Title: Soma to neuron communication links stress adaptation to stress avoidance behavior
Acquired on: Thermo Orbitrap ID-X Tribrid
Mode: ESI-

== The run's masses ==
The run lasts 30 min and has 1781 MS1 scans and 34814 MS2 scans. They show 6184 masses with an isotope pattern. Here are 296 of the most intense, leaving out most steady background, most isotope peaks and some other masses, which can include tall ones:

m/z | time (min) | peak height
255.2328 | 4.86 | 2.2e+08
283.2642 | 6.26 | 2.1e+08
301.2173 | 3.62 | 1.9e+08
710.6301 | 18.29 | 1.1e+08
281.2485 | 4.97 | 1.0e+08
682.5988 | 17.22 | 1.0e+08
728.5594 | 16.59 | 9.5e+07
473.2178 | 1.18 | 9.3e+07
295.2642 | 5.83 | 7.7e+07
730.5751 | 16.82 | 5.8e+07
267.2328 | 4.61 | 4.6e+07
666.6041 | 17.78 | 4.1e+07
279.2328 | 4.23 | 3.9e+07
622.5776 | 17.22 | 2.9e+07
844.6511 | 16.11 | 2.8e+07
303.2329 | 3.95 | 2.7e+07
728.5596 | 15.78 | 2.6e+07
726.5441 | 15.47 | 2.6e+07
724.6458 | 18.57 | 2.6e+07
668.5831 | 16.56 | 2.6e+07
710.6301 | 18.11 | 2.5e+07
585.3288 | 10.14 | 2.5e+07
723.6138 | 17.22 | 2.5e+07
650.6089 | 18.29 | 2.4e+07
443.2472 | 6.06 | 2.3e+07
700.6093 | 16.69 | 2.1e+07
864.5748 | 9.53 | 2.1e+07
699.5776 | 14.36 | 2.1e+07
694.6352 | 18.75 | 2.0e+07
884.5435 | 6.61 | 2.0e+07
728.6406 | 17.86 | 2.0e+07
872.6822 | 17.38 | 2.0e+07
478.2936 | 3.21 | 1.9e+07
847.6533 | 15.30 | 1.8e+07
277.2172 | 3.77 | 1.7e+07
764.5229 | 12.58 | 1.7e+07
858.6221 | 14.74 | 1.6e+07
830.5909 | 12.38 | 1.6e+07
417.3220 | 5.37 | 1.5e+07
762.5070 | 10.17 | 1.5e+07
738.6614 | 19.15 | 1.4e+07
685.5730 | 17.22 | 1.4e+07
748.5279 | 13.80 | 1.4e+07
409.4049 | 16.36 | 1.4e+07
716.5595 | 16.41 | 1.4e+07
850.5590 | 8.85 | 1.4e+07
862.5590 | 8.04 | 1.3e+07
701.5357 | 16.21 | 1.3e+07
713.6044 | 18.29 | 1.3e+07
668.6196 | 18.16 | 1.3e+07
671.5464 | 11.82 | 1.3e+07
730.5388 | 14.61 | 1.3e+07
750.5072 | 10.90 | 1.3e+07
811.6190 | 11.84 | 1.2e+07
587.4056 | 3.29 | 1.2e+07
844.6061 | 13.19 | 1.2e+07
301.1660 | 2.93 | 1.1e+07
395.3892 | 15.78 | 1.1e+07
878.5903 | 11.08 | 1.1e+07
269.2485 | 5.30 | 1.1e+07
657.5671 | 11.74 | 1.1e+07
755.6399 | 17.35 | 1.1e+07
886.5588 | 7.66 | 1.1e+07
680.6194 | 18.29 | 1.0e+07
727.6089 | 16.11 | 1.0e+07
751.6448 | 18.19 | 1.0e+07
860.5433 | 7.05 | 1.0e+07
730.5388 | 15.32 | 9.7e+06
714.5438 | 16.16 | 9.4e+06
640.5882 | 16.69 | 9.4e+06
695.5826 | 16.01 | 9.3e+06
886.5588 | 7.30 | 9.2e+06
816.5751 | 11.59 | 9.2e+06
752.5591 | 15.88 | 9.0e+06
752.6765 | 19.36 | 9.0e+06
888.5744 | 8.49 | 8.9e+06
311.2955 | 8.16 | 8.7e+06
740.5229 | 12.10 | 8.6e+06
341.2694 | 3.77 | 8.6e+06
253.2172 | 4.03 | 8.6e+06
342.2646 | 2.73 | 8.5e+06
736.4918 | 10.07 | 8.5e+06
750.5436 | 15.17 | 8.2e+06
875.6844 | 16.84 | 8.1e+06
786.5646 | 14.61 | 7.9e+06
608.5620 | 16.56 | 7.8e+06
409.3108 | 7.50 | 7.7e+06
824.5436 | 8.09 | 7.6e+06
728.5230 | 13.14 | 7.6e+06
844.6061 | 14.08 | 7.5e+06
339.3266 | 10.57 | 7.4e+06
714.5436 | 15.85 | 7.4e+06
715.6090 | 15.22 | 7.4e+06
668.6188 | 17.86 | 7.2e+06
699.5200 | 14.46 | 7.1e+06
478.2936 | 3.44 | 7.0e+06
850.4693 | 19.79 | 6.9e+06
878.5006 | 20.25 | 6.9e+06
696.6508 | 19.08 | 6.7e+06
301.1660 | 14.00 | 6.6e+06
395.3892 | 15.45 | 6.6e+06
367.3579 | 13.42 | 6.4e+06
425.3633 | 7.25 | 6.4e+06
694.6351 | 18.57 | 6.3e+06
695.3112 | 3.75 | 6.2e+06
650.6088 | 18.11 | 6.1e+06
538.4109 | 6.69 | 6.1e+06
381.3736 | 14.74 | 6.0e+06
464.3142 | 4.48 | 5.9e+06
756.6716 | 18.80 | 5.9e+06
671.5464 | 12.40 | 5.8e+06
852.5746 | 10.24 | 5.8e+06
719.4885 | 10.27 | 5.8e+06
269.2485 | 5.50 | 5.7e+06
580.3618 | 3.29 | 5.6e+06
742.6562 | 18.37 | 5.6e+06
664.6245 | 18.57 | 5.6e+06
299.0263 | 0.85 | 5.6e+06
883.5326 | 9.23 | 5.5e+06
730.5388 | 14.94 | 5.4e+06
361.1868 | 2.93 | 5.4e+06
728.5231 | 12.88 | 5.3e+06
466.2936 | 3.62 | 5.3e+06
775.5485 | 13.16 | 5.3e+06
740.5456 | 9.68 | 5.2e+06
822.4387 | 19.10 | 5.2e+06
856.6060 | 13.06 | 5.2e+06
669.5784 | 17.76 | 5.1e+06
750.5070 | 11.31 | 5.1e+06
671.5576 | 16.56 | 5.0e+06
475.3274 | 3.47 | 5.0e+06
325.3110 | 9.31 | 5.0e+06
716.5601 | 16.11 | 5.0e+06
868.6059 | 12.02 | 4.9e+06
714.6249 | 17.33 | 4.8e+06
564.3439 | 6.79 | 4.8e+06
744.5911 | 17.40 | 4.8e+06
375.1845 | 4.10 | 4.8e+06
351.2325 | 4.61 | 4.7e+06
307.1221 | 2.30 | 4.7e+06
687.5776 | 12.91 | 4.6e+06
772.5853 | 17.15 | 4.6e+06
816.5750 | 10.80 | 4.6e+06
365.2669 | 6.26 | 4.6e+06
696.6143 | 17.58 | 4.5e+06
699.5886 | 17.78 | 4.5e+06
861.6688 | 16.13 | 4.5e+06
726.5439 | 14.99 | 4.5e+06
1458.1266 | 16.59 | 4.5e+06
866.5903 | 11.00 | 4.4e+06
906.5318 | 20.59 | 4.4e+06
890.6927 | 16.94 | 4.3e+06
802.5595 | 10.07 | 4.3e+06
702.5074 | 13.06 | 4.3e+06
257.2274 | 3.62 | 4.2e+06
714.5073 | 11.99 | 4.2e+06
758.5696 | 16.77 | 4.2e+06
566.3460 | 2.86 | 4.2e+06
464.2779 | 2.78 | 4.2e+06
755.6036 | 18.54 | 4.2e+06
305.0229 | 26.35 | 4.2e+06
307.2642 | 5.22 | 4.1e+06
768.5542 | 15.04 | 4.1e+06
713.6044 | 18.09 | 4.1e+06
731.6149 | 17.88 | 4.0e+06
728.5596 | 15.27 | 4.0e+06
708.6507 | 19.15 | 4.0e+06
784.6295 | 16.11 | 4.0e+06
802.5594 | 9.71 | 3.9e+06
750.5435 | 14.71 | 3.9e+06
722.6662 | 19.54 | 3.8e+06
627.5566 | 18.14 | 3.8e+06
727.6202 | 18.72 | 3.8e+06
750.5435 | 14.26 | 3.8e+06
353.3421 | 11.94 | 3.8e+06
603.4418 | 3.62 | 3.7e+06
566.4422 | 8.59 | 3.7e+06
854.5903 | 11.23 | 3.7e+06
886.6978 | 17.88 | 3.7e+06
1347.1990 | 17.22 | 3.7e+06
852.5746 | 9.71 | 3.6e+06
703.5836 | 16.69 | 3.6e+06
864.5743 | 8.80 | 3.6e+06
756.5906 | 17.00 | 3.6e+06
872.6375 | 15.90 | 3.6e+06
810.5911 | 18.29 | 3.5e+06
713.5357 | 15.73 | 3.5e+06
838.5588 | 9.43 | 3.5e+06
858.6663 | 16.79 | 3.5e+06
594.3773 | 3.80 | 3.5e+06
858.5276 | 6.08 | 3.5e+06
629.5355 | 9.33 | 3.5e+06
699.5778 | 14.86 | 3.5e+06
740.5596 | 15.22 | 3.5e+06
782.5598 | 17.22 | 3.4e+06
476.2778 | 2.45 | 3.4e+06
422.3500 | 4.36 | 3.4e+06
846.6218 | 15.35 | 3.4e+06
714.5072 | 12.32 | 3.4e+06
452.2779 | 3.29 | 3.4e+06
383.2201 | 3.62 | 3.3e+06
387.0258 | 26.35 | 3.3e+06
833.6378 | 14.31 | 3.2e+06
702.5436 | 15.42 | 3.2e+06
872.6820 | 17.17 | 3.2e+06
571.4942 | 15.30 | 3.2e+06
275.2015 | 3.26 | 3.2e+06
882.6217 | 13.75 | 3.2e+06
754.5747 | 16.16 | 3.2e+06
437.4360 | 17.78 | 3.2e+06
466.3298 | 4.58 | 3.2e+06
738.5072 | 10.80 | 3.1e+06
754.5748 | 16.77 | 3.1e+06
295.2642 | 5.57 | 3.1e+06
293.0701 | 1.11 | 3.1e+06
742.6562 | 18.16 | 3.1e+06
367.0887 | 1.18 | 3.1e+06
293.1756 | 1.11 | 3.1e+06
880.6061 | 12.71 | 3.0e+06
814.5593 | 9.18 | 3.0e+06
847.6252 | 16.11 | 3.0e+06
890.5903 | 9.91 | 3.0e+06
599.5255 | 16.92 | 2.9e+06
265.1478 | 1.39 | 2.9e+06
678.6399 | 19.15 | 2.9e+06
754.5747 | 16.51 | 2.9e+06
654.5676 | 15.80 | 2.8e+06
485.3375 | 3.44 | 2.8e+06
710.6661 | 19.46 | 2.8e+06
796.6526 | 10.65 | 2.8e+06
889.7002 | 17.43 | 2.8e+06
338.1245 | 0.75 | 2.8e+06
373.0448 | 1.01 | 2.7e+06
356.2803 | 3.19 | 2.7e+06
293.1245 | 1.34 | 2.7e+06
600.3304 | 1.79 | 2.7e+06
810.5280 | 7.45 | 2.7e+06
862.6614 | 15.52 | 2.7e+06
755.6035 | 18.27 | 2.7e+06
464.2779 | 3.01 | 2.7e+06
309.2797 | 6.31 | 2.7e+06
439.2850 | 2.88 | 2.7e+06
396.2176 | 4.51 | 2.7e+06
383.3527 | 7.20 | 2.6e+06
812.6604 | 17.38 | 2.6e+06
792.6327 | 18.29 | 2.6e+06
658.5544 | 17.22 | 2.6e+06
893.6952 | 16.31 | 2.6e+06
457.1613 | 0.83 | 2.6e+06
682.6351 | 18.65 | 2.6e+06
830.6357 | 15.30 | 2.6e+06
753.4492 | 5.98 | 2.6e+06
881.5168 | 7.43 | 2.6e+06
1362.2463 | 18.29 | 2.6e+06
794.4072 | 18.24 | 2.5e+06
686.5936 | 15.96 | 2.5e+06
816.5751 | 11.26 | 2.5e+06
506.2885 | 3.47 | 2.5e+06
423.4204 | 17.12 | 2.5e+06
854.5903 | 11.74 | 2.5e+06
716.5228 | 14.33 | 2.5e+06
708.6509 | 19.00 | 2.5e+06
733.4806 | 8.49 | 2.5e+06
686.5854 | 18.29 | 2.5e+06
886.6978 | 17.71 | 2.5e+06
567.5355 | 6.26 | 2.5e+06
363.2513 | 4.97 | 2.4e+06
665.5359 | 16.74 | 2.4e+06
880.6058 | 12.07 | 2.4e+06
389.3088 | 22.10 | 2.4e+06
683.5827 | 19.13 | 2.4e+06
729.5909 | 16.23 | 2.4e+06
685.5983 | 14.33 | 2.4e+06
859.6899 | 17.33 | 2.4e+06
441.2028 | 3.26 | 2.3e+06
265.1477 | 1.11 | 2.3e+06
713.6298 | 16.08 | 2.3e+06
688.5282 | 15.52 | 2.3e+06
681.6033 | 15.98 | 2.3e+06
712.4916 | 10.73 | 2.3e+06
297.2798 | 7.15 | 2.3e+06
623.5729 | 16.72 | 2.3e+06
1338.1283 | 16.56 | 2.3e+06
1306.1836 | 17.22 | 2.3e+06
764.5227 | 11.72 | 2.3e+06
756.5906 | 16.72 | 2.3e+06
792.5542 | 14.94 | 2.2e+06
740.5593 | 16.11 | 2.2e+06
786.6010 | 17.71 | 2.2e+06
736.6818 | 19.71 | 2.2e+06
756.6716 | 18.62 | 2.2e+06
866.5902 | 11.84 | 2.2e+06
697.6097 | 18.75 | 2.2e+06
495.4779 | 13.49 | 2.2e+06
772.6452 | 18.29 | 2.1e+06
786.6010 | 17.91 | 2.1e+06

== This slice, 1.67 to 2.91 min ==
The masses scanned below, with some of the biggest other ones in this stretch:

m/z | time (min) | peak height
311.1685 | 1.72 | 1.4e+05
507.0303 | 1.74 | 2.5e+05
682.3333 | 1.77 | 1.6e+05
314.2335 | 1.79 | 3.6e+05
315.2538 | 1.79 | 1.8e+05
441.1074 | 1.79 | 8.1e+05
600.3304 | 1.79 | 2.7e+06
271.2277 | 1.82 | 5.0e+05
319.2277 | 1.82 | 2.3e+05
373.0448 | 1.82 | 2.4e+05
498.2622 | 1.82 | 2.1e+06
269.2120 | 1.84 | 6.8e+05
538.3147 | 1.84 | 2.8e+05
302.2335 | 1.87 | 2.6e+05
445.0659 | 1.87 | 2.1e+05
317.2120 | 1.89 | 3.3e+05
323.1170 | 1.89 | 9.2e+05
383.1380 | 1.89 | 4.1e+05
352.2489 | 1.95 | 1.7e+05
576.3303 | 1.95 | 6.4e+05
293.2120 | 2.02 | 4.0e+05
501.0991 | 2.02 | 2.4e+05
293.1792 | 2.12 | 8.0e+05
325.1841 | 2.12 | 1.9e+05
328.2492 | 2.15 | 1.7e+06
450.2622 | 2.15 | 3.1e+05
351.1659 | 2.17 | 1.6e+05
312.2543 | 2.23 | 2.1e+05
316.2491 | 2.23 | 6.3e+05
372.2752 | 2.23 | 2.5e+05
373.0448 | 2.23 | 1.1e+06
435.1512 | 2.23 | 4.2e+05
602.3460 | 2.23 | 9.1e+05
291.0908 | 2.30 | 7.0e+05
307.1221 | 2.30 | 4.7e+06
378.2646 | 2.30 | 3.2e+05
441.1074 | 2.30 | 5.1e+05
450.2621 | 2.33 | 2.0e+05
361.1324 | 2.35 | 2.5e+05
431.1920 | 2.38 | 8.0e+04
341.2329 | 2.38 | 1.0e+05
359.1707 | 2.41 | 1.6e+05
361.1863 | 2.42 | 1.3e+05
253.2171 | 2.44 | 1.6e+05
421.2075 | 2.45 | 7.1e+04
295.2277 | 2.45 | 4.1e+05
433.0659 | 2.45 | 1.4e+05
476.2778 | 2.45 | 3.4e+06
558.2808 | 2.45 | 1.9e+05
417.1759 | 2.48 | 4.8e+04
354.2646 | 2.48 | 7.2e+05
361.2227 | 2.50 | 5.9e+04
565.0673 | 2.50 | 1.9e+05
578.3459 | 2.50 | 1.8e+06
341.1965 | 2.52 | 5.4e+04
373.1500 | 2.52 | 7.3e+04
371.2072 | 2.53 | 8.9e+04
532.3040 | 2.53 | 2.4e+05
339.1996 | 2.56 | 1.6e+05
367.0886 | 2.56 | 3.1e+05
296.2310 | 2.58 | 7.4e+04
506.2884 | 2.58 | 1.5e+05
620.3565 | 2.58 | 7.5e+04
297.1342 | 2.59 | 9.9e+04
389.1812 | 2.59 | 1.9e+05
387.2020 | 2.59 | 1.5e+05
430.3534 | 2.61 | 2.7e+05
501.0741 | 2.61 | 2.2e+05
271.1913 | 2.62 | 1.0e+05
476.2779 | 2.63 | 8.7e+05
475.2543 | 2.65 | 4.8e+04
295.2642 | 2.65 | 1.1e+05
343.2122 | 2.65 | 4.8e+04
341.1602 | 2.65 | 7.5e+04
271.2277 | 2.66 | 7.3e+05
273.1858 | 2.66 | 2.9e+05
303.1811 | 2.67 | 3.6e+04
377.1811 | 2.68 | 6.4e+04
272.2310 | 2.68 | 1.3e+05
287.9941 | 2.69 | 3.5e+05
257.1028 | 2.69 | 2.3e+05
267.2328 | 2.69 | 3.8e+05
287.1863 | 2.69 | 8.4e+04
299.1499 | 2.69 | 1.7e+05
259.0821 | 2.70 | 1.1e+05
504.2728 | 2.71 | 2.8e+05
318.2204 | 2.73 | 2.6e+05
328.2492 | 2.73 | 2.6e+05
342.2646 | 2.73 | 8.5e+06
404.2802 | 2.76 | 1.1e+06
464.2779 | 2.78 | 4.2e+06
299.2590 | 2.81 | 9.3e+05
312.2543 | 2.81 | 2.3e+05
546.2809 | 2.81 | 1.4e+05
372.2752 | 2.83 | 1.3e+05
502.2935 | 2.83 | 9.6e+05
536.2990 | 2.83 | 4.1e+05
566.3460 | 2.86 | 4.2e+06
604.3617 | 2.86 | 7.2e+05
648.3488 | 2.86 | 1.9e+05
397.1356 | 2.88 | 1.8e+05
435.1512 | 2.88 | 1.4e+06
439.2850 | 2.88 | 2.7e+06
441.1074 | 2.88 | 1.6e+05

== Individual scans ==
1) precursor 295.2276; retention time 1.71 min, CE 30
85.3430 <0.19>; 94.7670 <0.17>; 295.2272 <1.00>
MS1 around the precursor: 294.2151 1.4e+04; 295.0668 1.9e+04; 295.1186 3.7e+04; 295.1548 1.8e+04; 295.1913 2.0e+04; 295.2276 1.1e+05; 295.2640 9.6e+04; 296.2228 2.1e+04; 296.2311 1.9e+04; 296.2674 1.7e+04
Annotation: Composition C18H31O3-; not identified further. This scan alone may not settle the call. The spectrum may be mixed.

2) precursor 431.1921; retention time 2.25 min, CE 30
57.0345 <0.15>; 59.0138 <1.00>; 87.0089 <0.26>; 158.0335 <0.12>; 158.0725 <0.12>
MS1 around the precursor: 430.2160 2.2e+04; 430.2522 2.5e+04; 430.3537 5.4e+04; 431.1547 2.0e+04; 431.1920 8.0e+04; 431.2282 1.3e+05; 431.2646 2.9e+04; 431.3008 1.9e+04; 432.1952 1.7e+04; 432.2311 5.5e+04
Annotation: Composition C20H31O10-; not identified further.
Peak formulas, by exact mass: 87.0089 = C3H3O3-; 59.0138 = C2H3O2-; 57.0345 = C3H5O-

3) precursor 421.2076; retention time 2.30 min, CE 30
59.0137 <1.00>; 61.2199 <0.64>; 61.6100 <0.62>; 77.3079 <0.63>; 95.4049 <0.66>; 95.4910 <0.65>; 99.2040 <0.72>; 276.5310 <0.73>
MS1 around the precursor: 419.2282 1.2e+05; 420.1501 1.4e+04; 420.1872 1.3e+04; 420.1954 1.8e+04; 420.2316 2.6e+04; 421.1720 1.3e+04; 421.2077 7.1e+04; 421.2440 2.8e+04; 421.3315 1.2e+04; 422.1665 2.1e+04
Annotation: Composition C19H33O10-; not identified further. This ion alone may not settle the call. Much of the strong signal is not assigned to this ion.

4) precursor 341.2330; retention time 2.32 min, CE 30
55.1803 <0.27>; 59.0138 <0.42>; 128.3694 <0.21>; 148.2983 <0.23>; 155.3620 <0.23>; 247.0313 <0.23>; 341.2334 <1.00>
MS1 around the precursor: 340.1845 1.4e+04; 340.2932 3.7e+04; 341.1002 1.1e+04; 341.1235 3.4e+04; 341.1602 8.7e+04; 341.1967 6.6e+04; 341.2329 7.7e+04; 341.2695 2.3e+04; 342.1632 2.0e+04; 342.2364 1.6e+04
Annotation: Composition C19H33O5-; not identified further. This scan alone may not settle the call. The spectrum may be mixed.

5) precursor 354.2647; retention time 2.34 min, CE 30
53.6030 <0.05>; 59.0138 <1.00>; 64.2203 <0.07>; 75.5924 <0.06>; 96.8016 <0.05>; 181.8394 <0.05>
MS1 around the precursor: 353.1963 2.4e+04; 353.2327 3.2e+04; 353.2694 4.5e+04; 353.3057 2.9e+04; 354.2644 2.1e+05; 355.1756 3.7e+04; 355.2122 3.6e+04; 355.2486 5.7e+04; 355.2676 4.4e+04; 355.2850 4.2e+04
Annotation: Composition C20H36NO4-; not identified further. This scan alone may not settle the call.
Peak formulas, by exact mass: 59.0138 = C2H3O2-

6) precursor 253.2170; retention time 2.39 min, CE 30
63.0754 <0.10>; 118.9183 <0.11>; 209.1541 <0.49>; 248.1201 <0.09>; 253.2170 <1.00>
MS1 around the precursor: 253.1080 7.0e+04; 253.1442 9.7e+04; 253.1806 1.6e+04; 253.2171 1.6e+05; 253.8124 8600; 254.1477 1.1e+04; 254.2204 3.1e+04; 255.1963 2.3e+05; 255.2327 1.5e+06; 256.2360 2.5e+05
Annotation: Composition C16H29O2-; not identified further. May be an in-source fragment.
Peak formulas, by exact mass: 253.2170 = C16H29O2- precursor; 209.1541 = C13H21O2- (loss of C3H8)

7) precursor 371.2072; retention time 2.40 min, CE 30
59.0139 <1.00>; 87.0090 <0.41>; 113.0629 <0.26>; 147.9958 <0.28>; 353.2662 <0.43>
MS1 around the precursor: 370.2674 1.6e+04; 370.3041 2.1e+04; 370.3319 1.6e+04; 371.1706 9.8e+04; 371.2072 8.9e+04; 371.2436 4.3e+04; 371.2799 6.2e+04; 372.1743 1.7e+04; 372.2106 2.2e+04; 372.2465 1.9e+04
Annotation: Composition C19H31O7-; not identified further.
Peak formulas, by exact mass: 87.0090 = C3H3O3-; 59.0139 = C2H3O2-

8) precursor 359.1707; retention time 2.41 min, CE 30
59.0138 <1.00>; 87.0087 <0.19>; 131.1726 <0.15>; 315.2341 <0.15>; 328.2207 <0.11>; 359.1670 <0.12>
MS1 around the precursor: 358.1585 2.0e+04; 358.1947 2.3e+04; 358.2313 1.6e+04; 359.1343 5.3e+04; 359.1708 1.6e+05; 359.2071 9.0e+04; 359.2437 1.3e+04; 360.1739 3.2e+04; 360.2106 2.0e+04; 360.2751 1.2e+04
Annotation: Composition C17H27O8-; not identified further.
Peak formulas, by exact mass: 359.1670 = C17H27O8- precursor; 87.0087 = C3H3O3-; 59.0138 = C2H3O2-

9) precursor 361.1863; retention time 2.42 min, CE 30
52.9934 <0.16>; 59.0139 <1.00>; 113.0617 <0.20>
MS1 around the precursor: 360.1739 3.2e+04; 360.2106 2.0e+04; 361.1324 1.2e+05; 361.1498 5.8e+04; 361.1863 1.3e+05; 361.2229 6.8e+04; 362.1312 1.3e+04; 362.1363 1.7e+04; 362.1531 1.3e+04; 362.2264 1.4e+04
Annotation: Composition C17H29O8-; not identified further.
Peak formulas, by exact mass: 113.0617 = C6H9O2-; 59.0139 = C2H3O2-

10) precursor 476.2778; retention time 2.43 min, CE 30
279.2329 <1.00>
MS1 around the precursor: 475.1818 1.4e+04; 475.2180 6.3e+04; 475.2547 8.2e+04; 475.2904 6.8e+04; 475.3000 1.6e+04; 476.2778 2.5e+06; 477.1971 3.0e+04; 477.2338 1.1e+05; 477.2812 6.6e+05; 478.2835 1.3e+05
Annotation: Level 3: LPE 18:2 | C23H44NO7P | [M-H]-. The chain is known only by its carbons and double bonds.
Peak formulas, by exact mass: 279.2329 = C18H31O2- (loss of C5H12NO5P)

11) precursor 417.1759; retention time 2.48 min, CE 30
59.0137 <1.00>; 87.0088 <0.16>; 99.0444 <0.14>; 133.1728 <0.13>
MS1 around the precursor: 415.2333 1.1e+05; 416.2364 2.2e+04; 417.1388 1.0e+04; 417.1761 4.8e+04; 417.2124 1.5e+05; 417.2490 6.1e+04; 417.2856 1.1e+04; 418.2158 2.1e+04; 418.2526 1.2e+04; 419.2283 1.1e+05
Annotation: Composition C19H29O10-; not identified further.
Peak formulas, by exact mass: 99.0444 = C5H7O2-; 87.0088 = C3H3O3-; 59.0137 = C2H3O2-

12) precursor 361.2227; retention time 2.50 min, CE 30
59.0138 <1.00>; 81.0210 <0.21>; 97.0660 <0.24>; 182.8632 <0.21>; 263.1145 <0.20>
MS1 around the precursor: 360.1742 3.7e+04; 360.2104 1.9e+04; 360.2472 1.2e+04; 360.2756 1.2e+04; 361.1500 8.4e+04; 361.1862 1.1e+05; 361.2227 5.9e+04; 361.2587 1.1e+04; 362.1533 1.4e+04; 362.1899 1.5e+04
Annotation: Composition C18H33O7-; not identified further.
Peak formulas, by exact mass: 263.1145 = C11H19O7- (loss of C7H14); 97.0660 = C6H9O-; 59.0138 = C2H3O2-

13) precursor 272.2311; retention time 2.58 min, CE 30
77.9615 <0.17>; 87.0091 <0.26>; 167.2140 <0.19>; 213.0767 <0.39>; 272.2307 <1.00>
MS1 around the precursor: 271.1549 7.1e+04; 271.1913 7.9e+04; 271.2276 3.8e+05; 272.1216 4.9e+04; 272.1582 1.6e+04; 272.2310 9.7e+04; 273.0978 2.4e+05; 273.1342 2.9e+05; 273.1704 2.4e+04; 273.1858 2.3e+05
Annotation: Best ion formula, uncertain: C16H31O3-. What was isolated is the M+1 isotope of that ion.

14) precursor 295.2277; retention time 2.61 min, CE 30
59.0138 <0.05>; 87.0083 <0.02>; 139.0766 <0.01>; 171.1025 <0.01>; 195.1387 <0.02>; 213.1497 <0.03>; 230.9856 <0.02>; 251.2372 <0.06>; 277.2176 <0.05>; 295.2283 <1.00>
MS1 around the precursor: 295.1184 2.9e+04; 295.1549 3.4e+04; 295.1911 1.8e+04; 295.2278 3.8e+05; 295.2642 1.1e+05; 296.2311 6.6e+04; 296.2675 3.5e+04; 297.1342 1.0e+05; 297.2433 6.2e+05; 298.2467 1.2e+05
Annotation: Composition C18H31O3-; not identified further.
Peak formulas, by exact mass: 295.2283 = C18H31O3- precursor; 277.2176 = C18H29O2- (loss of H2O); 251.2372 = C17H31O- (loss of CO2); 213.1497 = C12H21O3- (loss of C6H10); 195.1387 = C12H19O2- (loss of C6H12O); 171.1025 = C9H15O3- (loss of C9H16); 139.0766 = C8H11O2- (loss of C10H20O); 87.0083 = C3H3O3-; 59.0138 = C2H3O2-

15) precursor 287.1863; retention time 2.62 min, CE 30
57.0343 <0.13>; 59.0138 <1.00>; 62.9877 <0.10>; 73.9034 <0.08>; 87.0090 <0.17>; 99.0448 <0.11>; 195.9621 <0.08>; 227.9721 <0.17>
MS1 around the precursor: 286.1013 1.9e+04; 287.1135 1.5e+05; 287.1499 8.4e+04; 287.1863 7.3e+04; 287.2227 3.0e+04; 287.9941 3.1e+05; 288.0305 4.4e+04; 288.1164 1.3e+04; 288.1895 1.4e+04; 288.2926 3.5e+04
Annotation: Ion C15H27O5-, likely [M-H]- of C15H28O5; structure open. This scan alone may not settle the call. The spectrum may be mixed.
Peak formulas, by exact mass: 99.0448 = C5H7O2- (loss of C10H20O3); 87.0090 = C3H3O3-; 59.0138 = C2H3O2-; 57.0343 = C3H5O-

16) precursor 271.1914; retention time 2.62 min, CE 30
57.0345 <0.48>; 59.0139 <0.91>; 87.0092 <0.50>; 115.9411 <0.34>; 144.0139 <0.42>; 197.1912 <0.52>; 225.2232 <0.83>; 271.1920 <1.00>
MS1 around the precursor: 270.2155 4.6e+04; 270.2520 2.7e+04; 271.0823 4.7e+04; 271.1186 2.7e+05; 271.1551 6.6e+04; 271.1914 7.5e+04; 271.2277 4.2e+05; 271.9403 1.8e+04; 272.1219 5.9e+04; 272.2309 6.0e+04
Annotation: Best ion formula, uncertain: C15H27O4-. The spectrum may be mixed.
Peak formulas, by exact mass: 271.1920 = C15H27O4- precursor; 197.1912 = C13H25O- (loss of C2H2O3); 87.0092 = C3H3O3- (loss of C12H24O); 59.0139 = C2H3O2-; 57.0345 = C3H5O-

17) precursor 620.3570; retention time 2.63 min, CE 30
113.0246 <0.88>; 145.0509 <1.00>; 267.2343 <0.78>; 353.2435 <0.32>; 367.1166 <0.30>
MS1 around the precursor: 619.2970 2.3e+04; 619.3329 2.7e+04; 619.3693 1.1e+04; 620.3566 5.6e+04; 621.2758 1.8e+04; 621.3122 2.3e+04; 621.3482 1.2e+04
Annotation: Best ion formula, uncertain: C30H55NO10P-. This ion alone may not settle the call.
Peak formulas, by exact mass: 367.1166 = C14H24O9P-; 145.0509 = C6H9O4-; 113.0246 = C5H5O3-

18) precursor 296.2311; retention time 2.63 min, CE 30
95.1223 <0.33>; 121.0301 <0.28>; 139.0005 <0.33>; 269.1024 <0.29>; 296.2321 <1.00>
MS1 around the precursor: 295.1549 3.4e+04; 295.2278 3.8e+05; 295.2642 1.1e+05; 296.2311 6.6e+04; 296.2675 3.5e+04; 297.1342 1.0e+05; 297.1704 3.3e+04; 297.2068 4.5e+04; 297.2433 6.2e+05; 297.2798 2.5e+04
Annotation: Composition C18H31O3-; not identified further. What was isolated is the M+1 isotope of that ion.

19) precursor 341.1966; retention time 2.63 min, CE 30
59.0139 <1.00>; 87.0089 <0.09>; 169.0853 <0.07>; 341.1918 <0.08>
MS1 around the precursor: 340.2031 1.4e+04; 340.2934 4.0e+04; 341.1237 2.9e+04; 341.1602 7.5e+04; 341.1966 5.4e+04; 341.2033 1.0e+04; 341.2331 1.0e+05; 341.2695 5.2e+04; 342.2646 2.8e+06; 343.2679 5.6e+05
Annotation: Composition C18H29O6-; not identified further.
Peak formulas, by exact mass: 87.0089 = C3H3O3-; 59.0139 = C2H3O2-

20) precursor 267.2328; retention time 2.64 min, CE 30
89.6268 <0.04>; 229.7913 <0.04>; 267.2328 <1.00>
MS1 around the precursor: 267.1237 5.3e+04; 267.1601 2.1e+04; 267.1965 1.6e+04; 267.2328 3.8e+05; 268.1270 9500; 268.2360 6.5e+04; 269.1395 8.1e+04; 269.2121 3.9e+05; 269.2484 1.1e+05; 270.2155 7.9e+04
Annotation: Composition C17H31O2-; not identified further. This scan alone may not settle the call.

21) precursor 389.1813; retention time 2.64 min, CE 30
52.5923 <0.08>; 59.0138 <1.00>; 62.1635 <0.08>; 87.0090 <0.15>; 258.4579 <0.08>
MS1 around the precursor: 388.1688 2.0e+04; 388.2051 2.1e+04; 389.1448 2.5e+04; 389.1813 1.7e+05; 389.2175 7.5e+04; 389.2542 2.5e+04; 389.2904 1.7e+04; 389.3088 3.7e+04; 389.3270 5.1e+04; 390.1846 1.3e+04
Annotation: Best ion formula, uncertain: C18H29O9-. The spectrum may be mixed.
Peak formulas, by exact mass: 87.0090 = C3H3O3-; 59.0138 = C2H3O2-

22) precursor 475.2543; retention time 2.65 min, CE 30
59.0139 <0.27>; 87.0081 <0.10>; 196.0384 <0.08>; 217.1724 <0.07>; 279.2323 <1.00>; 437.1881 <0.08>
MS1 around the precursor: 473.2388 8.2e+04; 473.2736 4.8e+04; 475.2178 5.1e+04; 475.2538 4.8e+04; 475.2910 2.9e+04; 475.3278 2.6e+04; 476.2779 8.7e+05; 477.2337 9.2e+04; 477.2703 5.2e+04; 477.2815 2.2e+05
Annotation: Best ion formula, uncertain: C23H39O10-. This scan alone may not settle the call. The spectrum may be mixed.
Peak formulas, by exact mass: 279.2323 = C18H31O2- (loss of C5H8O8); 87.0081 = C3H3O3-; 59.0139 = C2H3O2-

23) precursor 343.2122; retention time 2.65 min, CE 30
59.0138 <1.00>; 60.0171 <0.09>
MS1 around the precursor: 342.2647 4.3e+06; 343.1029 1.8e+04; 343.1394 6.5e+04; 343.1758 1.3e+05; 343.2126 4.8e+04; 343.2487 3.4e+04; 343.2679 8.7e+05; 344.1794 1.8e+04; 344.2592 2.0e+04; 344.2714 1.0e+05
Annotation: Composition C18H31O6-; not identified further.
Peak formulas, by exact mass: 59.0138 = C2H3O2-

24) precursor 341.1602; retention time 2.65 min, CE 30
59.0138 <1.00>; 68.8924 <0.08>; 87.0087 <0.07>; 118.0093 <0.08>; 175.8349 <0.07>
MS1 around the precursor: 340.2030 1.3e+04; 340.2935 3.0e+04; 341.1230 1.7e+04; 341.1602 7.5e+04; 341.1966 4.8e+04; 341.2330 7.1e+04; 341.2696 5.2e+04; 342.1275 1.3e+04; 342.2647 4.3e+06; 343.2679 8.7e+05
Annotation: Composition C17H25O7-; not identified further.
Peak formulas, by exact mass: 87.0087 = C3H3O3-; 59.0138 = C2H3O2-

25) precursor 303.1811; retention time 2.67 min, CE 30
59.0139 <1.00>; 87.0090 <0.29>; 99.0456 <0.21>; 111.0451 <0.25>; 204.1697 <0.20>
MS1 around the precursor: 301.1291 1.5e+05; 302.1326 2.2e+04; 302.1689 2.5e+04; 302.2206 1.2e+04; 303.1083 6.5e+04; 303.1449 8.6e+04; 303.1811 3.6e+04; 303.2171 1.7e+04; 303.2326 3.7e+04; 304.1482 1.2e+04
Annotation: Composition C15H27O6-; not identified further.
Peak formulas, by exact mass: 111.0451 = C6H7O2- (loss of C9H20O4); 99.0456 = C5H7O2-; 87.0090 = C3H3O3-; 59.0139 = C2H3O2-

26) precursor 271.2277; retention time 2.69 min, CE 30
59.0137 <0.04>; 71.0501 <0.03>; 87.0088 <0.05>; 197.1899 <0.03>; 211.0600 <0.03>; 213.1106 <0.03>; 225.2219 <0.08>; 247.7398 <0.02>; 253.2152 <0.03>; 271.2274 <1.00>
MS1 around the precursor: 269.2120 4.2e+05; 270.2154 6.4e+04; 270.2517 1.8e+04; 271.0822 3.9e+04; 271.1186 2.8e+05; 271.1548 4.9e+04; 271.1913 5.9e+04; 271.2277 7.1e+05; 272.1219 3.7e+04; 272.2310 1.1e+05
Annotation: Composition C16H31O3-; not identified further.
Peak formulas, by exact mass: 271.2274 = C16H31O3- precursor; 225.2219 = C15H29O- (loss of CH2O2); 87.0088 = C3H3O3- (loss of C13H28); 71.0501 = C4H7O-; 59.0137 = C2H3O2-

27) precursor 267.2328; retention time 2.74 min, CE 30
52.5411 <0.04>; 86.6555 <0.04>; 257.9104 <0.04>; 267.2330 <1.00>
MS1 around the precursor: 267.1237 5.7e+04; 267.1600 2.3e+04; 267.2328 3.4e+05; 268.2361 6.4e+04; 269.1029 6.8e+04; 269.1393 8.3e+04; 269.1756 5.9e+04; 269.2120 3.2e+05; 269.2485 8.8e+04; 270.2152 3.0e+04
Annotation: Composition C17H31O2-; not identified further. This scan alone may not settle the call.

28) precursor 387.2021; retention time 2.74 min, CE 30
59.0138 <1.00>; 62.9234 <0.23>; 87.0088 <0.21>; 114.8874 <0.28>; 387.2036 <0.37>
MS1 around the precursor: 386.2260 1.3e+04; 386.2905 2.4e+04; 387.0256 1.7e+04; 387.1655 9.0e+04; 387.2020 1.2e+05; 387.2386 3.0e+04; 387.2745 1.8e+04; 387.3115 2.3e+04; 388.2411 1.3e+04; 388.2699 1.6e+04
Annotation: Best ion formula, uncertain: C19H31O8-. The spectrum may be mixed.
Peak formulas, by exact mass: 387.2036 = C19H31O8- precursor; 87.0088 = C3H3O3-; 59.0138 = C2H3O2-

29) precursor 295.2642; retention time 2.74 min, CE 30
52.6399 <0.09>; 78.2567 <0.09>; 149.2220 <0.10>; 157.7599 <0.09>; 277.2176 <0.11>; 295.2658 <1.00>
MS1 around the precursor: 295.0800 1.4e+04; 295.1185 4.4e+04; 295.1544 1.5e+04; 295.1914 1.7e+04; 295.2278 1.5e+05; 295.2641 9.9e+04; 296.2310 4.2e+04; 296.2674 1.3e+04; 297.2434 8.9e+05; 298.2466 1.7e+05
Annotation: Composition C19H35O2-; not identified further. This scan alone may not settle the call. The spectrum may be mixed.

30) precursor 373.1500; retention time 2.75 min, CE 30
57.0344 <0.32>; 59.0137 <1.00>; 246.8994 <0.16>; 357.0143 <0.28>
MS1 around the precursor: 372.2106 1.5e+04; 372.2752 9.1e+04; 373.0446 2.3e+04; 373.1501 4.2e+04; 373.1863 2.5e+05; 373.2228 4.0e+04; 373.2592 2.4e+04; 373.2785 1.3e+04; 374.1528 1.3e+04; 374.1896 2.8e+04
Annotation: Composition C17H25O9-; not identified further.
Peak formulas, by exact mass: 59.0137 = C2H3O2-; 57.0344 = C3H5O-

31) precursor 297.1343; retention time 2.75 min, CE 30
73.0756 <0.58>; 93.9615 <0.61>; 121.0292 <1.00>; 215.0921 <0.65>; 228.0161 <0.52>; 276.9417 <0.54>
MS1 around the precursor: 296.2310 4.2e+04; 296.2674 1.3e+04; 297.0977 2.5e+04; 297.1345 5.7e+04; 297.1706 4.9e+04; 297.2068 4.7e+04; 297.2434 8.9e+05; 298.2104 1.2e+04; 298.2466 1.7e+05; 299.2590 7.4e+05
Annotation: Best ion formula, uncertain: C15H21O6-. This scan alone may not settle the call. The spectrum may be mixed.

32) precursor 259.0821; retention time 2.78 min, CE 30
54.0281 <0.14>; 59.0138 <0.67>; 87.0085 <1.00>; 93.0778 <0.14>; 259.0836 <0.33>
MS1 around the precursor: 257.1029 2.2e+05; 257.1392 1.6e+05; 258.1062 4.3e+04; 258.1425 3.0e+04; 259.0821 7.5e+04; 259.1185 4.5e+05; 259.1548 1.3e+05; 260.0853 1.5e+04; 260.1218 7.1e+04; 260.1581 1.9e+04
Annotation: Ion C11H15O7-, likely [M-H]- of C11H16O7; structure open. The spectrum may be mixed.
Possible structures for C11H16O7 [M-H]- (probability): CC(=O)C1(O)OC(C)C(O)(C(C)=O)C1(O)C(C)=O 0.18; CC(=O)OC1C(C)OC(O)(C(C)=O)C1(O)C(C)=O 0.08; CC(=O)OC1C(C)OC(O)(C(C)=O)C1OC(C)=O 0.05; not listed 0.69
Peak formulas, by exact mass: 259.0836 = C11H15O7- precursor; 87.0085 = C3H3O3- (loss of C8H12O4); 59.0138 = C2H3O2-

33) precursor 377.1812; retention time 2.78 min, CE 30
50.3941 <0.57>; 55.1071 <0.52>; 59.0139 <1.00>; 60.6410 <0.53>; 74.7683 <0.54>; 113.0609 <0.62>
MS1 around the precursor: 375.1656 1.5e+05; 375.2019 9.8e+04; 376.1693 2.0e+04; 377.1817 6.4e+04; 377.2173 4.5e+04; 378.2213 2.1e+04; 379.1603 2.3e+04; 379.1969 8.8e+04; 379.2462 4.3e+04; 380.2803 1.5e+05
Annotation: Best ion formula, uncertain: C17H29O9-. This ion alone may not settle the call. Much of the strong signal is not assigned to this ion.

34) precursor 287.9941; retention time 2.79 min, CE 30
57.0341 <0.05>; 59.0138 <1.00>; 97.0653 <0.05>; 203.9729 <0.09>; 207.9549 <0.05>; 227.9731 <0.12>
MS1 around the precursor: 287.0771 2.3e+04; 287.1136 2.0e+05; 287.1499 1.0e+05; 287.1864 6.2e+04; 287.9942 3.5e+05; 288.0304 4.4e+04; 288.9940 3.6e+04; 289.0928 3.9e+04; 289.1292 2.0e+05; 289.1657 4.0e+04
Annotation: Losses from the precursor: C2H4O2 to 227.9731. Formula candidates: C8H8N3O5P2- 0.25. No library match.

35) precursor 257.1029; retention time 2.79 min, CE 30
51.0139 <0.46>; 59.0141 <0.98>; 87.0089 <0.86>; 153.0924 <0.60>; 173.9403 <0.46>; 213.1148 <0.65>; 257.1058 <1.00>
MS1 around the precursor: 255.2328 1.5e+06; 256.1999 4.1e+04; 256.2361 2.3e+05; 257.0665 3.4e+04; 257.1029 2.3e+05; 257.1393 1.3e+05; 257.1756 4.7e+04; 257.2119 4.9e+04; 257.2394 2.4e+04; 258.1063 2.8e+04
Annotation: Composition C12H17O6-; not identified further.
Peak formulas, by exact mass: 257.1058 = C12H17O6- precursor; 153.0924 = C9H13O2- (loss of C3H4O4); 87.0089 = C3H3O3- (loss of C9H14O3); 59.0141 = C2H3O2- (loss of C10H14O4)

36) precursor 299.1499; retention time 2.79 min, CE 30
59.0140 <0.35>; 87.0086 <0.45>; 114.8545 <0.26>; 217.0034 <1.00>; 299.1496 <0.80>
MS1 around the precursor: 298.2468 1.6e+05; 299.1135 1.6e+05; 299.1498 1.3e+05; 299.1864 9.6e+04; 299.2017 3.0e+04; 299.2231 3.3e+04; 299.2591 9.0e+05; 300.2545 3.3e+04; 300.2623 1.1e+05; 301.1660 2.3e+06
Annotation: Best ion formula, uncertain: C15H23O6-. This ion alone may not settle the call. The spectrum may be mixed.

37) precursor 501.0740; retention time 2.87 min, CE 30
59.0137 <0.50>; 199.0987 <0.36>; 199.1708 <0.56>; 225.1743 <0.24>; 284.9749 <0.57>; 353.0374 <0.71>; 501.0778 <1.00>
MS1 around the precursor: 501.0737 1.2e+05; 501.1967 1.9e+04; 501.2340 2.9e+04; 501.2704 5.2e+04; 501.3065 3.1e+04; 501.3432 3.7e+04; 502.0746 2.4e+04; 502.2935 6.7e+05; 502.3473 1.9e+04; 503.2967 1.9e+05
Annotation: Likely metal adduct ion. The spectrum may be mixed.

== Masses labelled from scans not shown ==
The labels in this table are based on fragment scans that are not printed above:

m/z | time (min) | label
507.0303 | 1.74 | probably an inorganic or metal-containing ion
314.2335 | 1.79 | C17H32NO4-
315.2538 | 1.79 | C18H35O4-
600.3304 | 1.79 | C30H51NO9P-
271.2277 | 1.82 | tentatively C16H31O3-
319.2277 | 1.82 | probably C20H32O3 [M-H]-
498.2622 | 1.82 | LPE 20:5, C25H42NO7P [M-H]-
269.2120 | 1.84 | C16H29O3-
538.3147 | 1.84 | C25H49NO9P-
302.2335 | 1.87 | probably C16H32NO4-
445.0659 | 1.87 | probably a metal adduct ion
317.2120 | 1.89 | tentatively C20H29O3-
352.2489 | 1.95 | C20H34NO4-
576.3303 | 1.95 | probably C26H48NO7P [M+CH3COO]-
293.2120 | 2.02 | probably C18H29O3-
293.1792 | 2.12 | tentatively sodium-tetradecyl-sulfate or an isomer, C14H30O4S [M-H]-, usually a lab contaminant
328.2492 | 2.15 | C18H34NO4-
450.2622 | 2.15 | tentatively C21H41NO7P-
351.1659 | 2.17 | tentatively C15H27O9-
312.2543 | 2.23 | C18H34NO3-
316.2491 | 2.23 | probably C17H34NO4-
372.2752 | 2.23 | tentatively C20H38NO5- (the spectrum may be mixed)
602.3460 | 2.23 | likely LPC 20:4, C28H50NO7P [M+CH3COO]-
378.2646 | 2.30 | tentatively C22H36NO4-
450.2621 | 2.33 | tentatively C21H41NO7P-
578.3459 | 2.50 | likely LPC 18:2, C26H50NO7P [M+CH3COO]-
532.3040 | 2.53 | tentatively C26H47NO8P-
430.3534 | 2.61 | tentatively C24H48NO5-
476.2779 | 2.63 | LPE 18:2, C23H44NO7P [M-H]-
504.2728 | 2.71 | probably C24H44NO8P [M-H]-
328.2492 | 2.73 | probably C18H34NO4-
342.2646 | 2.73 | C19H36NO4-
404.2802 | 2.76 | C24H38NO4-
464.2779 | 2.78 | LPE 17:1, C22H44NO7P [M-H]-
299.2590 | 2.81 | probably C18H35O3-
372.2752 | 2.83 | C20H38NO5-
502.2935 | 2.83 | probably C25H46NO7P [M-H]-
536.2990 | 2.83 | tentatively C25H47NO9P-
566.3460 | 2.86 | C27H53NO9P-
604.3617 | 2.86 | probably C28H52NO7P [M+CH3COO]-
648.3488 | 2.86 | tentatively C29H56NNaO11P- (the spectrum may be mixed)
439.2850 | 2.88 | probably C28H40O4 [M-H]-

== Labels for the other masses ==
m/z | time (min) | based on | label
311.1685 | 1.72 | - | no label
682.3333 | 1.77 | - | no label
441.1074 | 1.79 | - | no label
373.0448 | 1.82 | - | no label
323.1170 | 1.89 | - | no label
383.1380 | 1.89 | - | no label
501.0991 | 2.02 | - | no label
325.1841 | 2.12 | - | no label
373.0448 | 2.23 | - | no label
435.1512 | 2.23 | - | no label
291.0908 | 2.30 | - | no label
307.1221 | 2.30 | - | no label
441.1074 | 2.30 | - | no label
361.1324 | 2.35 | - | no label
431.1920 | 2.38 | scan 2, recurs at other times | C20H31O10- (perhaps background, or a peak's tail)
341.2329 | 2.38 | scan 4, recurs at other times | probably C19H33O5- (the spectrum may be mixed) (perhaps background, or a peak's tail)
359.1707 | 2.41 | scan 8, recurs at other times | C17H27O8- (perhaps background, or a peak's tail)
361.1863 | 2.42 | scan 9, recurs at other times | C17H29O8- (perhaps background, or a peak's tail)
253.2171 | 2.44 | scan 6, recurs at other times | C16H29O2- (perhaps background, or a peak's tail)
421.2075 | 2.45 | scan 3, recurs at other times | probably C19H33O10- (the spectrum may be mixed) (perhaps background, or a peak's tail)
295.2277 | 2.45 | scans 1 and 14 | probably C18H31O3- (the spectrum may be mixed)
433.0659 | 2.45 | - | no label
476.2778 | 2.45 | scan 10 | LPE 18:2, C23H44NO7P [M-H]-
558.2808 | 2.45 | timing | probably [M-H+CH3COONa]- of the molecule that gives 476.2778 (LPE 18:2)
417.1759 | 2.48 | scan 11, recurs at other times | C19H29O10- (perhaps background, or a peak's tail)
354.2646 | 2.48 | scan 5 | probably C20H36NO4-
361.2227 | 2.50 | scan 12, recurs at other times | C18H33O7- (perhaps background, or a peak's tail)
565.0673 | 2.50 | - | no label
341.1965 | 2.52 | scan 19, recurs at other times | C18H29O6- (perhaps background, or a peak's tail)
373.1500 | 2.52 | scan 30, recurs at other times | C17H25O9- (perhaps background, or a peak's tail)
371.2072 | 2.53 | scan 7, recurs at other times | C19H31O7- (perhaps background, or a peak's tail)
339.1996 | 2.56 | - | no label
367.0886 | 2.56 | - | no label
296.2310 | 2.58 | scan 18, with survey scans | probably an isotope peak of 295.2277
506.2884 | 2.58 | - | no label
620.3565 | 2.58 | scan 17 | tentatively C30H55NO10P-
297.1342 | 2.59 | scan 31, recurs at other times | tentatively C15H21O6- (the spectrum may be mixed) (perhaps background, or a peak's tail)
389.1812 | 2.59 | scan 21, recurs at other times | tentatively C18H29O9- (the spectrum may be mixed) (perhaps background, or a peak's tail)
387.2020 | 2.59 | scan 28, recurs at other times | tentatively C19H31O8- (the spectrum may be mixed) (perhaps background, or a peak's tail)
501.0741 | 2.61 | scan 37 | probably a metal adduct ion
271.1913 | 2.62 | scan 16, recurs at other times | tentatively C15H27O4- (the spectrum may be mixed) (perhaps background, or a peak's tail)
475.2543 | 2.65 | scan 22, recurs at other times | tentatively C23H39O10- (the spectrum may be mixed) (perhaps background, or a peak's tail)
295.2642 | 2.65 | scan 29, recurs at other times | probably C19H35O2- (the spectrum may be mixed) (perhaps background, or a peak's tail)
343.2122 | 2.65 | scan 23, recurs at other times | C18H31O6- (perhaps background, or a peak's tail)
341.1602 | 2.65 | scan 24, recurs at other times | C17H25O7- (perhaps background, or a peak's tail)
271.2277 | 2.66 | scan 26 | C16H31O3-
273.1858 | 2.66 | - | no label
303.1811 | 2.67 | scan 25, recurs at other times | C15H27O6- (perhaps background, or a peak's tail)
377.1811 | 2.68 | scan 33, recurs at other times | tentatively C17H29O9- (the spectrum may be mixed) (perhaps background, or a peak's tail)
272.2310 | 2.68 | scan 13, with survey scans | probably an isotope peak of 271.2277
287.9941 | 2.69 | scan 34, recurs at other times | no label (perhaps background, or a peak's tail)
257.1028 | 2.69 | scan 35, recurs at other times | C12H17O6- (perhaps background, or a peak's tail)
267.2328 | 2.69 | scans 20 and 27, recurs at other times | probably C17H31O2- (perhaps background, or a peak's tail)
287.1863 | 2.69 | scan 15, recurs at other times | probably C15H28O5 [M-H]- (the spectrum may be mixed) (perhaps background, or a peak's tail)
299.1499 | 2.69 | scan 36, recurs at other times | tentatively C15H23O6- (the spectrum may be mixed) (perhaps background, or a peak's tail)
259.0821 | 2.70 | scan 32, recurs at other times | probably C11H16O7 [M-H]- (the spectrum may be mixed) (perhaps background, or a peak's tail)
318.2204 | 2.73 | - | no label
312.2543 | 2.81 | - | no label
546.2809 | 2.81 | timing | probably [M-H+CH3COONa]- of the molecule that gives 464.2779 (LPE 17:1)
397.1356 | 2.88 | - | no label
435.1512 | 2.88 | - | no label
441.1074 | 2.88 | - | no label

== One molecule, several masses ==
- At 2.45 min, 2 masses probably come from one molecule, LPE 18:2 (C23H44NO7P): 476.2778 [M-H]- and 558.2808 [M-H+CH3COONa]-.
- At 2.78 min, 2 masses probably come from one molecule, LPE 17:1 (C22H44NO7P): 464.2779 [M-H]- and 546.2809 [M-H+CH3COONa]-.